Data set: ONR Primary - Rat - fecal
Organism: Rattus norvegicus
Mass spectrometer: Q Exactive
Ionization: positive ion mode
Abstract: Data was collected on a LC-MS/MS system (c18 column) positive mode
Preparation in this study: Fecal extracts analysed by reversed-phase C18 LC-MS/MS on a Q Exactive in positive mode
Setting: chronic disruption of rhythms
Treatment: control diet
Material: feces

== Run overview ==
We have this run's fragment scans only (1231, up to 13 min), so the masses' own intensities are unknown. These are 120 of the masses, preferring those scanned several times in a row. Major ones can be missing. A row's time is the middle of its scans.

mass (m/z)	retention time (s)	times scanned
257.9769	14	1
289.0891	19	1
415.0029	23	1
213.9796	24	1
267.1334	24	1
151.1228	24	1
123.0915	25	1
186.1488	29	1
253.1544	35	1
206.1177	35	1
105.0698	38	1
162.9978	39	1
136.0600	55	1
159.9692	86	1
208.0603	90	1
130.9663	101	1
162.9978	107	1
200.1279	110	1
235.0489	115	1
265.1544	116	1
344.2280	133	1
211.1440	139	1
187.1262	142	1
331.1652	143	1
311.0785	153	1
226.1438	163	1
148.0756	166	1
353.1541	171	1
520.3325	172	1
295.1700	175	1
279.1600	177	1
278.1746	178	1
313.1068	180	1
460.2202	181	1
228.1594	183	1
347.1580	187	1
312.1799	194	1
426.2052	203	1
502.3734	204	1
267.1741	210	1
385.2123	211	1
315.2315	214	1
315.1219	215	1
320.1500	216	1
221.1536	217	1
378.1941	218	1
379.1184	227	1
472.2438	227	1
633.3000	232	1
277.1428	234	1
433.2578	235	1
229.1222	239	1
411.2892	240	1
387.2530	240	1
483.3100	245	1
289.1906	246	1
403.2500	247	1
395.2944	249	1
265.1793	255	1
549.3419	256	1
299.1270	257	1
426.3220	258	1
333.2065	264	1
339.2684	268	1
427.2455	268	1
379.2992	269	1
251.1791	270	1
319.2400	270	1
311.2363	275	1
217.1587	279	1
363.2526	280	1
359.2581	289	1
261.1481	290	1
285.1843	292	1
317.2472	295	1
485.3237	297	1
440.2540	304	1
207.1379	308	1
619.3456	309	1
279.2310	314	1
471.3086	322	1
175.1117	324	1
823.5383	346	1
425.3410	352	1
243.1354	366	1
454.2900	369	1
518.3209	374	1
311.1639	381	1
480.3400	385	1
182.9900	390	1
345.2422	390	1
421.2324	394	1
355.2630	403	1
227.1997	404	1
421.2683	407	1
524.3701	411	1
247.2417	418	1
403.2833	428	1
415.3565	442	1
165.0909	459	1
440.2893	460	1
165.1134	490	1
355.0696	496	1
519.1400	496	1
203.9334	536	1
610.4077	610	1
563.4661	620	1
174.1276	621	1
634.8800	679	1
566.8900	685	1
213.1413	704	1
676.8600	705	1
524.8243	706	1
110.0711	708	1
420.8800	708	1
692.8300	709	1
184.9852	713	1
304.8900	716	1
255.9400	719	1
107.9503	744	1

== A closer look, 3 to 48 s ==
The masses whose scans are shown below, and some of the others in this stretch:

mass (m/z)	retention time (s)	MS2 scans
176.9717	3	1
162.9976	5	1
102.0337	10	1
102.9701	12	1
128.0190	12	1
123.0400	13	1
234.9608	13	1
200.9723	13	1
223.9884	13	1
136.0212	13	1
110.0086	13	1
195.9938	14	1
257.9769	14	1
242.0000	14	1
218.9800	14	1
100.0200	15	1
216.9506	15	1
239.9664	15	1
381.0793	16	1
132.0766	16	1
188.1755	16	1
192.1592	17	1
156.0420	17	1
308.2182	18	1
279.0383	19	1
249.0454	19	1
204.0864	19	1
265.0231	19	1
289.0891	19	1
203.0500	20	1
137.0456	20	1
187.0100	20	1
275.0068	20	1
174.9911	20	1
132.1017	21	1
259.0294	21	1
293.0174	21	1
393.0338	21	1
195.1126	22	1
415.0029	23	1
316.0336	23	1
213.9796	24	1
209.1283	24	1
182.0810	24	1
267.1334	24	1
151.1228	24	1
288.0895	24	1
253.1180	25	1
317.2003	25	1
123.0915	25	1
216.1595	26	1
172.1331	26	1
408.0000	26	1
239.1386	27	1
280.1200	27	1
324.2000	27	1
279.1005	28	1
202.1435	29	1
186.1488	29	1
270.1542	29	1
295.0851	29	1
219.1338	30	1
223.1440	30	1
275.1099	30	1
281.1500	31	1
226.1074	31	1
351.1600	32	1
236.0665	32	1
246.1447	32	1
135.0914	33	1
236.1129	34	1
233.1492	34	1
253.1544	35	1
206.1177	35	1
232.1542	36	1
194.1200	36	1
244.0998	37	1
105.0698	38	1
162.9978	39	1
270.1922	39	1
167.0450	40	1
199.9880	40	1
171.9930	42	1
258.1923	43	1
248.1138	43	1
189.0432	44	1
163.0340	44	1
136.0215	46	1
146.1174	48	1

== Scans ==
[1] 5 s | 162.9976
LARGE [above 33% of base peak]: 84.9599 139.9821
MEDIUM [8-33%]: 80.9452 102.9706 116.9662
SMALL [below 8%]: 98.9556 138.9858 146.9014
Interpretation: Reads as inorganic or metal-containing ion. A better scan would help confirm this. (p = 0.75)

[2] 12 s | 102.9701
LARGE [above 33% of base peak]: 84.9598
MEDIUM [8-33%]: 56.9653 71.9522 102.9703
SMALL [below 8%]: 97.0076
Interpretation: Reads as inorganic or metal-containing ion. (p = 0.80)

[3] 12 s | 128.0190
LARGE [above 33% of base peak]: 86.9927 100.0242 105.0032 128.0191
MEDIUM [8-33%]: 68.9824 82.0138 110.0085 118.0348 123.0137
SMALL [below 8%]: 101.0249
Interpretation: Likely magnesium adduct ion: MgC3H6NO3+. (p = 0.73)

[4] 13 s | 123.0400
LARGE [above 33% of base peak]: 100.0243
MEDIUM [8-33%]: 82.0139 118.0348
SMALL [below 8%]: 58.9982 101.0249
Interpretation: Likely magnesium adduct ion: MgC4H7N2O+. (p = 0.89)

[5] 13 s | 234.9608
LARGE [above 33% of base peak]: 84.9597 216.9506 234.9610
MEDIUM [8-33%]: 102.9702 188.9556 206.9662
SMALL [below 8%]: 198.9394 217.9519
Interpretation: Reads as inorganic or metal-containing ion. (p = 0.80)

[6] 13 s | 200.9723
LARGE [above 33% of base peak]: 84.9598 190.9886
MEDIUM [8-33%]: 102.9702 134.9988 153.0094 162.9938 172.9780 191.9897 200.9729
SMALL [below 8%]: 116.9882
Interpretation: Likely calcium adduct ion: CaC8H3NO3+. (p = 0.93)

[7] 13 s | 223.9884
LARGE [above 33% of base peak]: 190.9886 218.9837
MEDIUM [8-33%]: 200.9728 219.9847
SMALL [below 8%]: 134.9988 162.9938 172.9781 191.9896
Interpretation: Reads as metal adduct ion. (p = 0.58)

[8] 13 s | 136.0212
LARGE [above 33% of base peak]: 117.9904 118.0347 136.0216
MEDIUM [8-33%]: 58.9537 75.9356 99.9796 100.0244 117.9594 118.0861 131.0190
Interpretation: Reads as inorganic or metal-containing ion. A better scan would help confirm this. (p = 0.78)

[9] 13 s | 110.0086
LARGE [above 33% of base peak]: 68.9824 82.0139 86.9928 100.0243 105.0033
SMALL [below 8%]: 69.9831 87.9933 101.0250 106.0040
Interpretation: Likely magnesium adduct ion: MgC3H4NO2+. (p = 0.96)

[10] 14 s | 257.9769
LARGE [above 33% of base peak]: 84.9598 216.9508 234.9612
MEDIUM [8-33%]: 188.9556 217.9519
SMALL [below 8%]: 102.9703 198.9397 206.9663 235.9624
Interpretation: Reads as inorganic or metal-containing ion. (p = 0.80)

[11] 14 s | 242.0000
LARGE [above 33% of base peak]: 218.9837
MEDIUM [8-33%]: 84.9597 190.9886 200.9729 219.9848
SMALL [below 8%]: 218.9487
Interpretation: Reads as inorganic or metal-containing ion. (p = 0.80)

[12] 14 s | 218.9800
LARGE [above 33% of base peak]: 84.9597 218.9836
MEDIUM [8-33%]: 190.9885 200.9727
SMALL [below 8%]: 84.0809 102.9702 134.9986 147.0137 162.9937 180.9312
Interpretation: Reads as inorganic or metal-containing ion. (p = 0.80)

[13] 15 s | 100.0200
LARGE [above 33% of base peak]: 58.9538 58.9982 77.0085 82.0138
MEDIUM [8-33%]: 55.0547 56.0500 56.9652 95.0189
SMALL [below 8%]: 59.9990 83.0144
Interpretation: No formula scored well. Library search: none.

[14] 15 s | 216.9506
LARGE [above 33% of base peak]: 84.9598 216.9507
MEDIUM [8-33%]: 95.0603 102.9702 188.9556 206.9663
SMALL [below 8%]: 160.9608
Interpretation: Reads as inorganic or metal-containing ion. A better scan would help confirm this. (p = 0.78)

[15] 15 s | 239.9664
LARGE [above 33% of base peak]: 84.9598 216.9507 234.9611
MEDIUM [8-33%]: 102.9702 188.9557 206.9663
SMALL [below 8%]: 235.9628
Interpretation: Reads as inorganic or metal-containing ion. (p = 0.80)

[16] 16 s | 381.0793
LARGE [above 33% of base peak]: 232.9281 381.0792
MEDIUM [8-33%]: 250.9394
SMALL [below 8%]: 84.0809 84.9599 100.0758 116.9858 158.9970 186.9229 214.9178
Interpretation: Reads as inorganic or metal-containing ion. (p = 0.80)

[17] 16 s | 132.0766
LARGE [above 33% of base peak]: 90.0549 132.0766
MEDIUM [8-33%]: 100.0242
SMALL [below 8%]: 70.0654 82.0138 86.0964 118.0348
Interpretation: [M+H]+ of C4H9N3O2; best candidate, uncertain: Creatine, CN(CC(=O)O)C(=N)N. (p = 0.58). Class: Carboxylic acids and derivatives.
Possible structures for C4H9N3O2 [M+H]+ (probability): Creatine, CN(CC(=O)O)C(=N)N (0.58); 2-carbamimidamidopropanoic acid, CC(NC(=N)N)C(=O)O (0.04); something else (0.38)

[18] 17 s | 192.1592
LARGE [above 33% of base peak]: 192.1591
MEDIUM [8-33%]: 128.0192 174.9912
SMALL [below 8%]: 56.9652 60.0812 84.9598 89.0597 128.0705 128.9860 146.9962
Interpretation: Assigned product ions: 89.0597 C4H9O2+, 60.0812 C3H10N+. Tentative composition C9H22NO3+.

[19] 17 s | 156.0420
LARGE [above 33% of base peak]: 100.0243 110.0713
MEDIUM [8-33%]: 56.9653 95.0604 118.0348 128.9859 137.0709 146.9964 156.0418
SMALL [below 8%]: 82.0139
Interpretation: Reads as inorganic or metal-containing ion. A better scan would help confirm this. (p = 0.78)

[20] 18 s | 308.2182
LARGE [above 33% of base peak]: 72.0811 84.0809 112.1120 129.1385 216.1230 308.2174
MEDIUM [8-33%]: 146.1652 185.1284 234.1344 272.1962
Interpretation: Ion C13H30N3O5+, likely [M+H]+ of C13H29N3O5; structure open. (p = 0.91) Class: Organooxygen compounds.

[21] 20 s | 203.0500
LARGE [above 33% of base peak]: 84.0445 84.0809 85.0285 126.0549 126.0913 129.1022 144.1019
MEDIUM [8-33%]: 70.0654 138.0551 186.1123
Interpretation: Small ions: 138.0551 C7H8NO2+, 126.0549 C6H8NO2+, 85.0285 C4H5O2+, 84.0809 C5H10N+, 84.0445 C4H6NO+. Commonly read as 84.0809 (lysine or pipecolate immonium), 84.0445 (glutamate or glutamine fragment), though other structures fit. No formula scored well. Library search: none.

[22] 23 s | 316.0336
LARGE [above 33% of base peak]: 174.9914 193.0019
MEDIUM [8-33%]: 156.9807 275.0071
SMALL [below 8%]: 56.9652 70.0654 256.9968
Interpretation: Likely calcium adduct ion: CaC10H14NO8+. (p = 0.78)

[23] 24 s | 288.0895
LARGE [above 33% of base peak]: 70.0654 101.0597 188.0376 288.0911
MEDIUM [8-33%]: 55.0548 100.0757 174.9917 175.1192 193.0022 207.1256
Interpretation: Small ions: 101.0597 C5H9O2+, 100.0757 C5H10NO+, 70.0654 C4H8N+, 55.0548 C4H7+. Commonly read as 70.0654 (proline immonium), though other structures fit. Ranked ion formulas (unconfirmed): C12H18NO5S+, score 0.44. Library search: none.

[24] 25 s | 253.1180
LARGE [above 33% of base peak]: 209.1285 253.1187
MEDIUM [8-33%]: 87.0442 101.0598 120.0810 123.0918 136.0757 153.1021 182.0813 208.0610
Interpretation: Ion C12H17N2O4+, likely [M+H]+ of C12H16N2O4; structure open. (p = 0.77).
Possible structures for C12H16N2O4 [M+H]+ (probability): CC(N)C(=O)NC(Cc1ccc(O)cc1)C(=O)O (0.11); something else (0.89)

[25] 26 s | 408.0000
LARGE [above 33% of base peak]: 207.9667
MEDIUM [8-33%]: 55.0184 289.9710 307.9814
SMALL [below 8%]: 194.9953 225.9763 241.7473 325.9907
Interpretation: Reads as inorganic or metal-containing ion. (p = 0.80)

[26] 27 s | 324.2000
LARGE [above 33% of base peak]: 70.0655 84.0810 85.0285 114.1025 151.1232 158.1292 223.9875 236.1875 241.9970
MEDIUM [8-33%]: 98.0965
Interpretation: Small ions: 151.1232 C9H15N2+, 114.1025 C5H12N3+, 85.0285 C4H5O2+, 84.0810 C5H10N+, 70.0655 C4H8N+. Commonly read as 84.0810 (lysine or pipecolate immonium), 70.0655 (proline immonium), though other structures fit. No formula scored well. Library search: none.

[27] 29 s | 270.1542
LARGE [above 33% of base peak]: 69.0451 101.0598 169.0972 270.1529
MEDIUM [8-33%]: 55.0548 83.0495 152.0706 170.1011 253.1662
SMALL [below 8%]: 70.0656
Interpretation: Small ions: 169.0972 C8H13N2O2+, 101.0598 C5H9O2+, 83.0495 C5H7O+, 69.0451 C3H5N2+, 55.0548 C4H7+. No formula scored well. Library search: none.

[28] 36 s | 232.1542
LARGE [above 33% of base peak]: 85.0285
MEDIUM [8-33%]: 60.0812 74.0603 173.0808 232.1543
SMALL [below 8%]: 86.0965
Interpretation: Fragments: 173.0808 C8H13O4+, 85.0285 C4H5O2+, 60.0812 C3H10N+. CAR 4:0, C11H22NO4, [M]+ (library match). (acylcarnitine)

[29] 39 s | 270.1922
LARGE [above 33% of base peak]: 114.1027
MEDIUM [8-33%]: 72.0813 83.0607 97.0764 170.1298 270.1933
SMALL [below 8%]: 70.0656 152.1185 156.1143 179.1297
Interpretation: Fragments: 179.1297 C9H15N4+, 114.1027 C5H12N3+, 97.0764 C5H9N2+, 83.0607 C4H7N2+, 72.0813 C4H10N+, 70.0656 C4H8N+. Tentative composition C12H24N5O2+. (p = 0.79) Class: Carboxylic acids and derivatives.

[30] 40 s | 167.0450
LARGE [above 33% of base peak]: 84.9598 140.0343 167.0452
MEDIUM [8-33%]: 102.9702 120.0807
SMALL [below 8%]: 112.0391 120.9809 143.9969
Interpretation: Losses from the precursor: HCN to 140.0343. Ion C7H7N2O3+, likely [M+H]+ of C7H6N2O3; structure open.

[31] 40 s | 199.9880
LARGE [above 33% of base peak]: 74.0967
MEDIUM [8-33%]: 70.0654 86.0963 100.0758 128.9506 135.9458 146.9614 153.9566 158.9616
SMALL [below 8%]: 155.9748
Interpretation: Reads as inorganic or metal-containing ion. (p = 0.80)

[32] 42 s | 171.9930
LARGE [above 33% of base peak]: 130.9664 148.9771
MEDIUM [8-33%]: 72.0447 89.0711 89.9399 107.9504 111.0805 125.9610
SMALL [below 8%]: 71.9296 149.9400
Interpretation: Reads as inorganic or metal-containing ion. (p = 0.80)

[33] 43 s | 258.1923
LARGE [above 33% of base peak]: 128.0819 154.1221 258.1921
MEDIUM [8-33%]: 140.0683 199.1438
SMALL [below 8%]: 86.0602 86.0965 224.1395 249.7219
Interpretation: Ion C11H24N5O2+, likely [M+H]+ of C11H23N5O2; structure open. (p = 0.86). Class: Carboxylic acids and derivatives.
Possible structures for C11H23N5O2 [M+H]+ (probability): CC(C)CC(NC(=O)CCCN=C(N)N)C(N)=O (in silico) (0.12); CCC(C)C(NC(=O)CCCN=C(N)N)C(N)=O (in silico) (0.05); something else (0.83)

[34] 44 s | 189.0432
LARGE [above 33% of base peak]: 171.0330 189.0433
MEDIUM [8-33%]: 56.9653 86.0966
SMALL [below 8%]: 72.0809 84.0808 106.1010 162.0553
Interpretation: Losses from the precursor: H2O to 171.0330. Small ions: 84.0808 C5H10N+, 72.0809 C4H10N+. No formula scored well. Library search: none.

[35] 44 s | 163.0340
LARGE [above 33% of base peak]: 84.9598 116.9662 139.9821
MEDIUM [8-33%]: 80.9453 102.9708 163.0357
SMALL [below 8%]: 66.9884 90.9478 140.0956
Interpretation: Reads as inorganic or metal-containing ion. (p = 0.80)

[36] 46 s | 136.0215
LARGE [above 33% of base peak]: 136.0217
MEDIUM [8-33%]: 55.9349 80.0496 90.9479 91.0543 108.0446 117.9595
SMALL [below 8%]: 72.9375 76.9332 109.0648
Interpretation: Reads as inorganic or metal-containing ion. A better scan would help confirm this. (p = 0.78)

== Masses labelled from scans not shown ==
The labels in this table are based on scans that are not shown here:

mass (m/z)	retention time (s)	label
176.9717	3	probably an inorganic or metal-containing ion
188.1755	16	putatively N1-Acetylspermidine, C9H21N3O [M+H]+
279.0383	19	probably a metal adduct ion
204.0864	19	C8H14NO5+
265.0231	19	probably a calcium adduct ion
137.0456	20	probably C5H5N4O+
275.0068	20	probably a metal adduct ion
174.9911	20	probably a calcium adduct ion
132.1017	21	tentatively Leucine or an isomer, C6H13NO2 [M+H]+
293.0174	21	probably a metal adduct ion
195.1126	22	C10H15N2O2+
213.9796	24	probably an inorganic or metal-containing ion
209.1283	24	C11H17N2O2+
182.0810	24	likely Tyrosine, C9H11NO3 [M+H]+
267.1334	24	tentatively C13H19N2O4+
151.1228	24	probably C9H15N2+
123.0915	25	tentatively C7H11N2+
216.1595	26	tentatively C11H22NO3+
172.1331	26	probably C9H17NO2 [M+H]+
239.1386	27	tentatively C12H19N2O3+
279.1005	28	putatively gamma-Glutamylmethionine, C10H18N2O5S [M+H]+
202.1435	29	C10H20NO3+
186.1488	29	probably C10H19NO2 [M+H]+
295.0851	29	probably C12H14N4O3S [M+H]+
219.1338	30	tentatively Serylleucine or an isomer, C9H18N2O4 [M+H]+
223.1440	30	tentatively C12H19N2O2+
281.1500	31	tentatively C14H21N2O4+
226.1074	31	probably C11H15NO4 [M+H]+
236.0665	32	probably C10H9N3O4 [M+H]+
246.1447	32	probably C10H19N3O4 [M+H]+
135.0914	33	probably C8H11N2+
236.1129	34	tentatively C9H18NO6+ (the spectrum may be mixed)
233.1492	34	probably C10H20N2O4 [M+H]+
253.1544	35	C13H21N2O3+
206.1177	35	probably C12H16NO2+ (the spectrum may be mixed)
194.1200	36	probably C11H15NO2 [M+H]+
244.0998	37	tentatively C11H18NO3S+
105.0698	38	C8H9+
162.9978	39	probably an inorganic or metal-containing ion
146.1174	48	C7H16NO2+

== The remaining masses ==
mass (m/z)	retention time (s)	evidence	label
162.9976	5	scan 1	probably an inorganic or metal-containing ion
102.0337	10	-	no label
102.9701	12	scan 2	probably an inorganic or metal-containing ion
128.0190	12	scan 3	probably a magnesium adduct ion
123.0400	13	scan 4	probably a magnesium adduct ion
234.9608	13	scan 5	probably an inorganic or metal-containing ion
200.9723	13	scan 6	probably a calcium adduct ion
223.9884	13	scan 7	probably a metal adduct ion
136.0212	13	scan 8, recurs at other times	probably an inorganic or metal-containing ion (perhaps background, or a peak's tail)
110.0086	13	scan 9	probably a magnesium adduct ion
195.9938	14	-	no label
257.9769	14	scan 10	probably an inorganic or metal-containing ion
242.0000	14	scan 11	probably an inorganic or metal-containing ion
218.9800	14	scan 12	probably an inorganic or metal-containing ion
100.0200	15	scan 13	no label
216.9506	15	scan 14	probably an inorganic or metal-containing ion
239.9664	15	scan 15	probably an inorganic or metal-containing ion
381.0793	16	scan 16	probably an inorganic or metal-containing ion
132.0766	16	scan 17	tentatively Creatine, C4H9N3O2 [M+H]+
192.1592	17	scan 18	tentatively C9H22NO3+
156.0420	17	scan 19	probably an inorganic or metal-containing ion
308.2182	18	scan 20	probably C13H29N3O5 [M+H]+
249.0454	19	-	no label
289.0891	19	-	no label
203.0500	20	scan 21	no label
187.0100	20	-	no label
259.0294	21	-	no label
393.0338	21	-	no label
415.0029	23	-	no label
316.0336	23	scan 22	probably a calcium adduct ion
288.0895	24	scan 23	no label
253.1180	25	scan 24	probably C12H16N2O4 [M+H]+
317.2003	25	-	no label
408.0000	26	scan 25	probably an inorganic or metal-containing ion
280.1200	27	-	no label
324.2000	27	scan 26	no label
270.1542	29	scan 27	no label
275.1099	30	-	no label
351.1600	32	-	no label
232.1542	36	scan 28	putatively CAR 4:0, C11H22NO4 [M]+
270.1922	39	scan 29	tentatively C12H24N5O2+
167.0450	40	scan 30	probably C7H6N2O3 [M+H]+
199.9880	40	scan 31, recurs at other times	probably an inorganic or metal-containing ion (perhaps background, or a peak's tail)
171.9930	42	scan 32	probably an inorganic or metal-containing ion
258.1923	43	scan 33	probably C11H23N5O2 [M+H]+
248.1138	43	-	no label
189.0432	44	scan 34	no label
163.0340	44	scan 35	probably an inorganic or metal-containing ion
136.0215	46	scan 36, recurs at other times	probably an inorganic or metal-containing ion (perhaps background, or a peak's tail)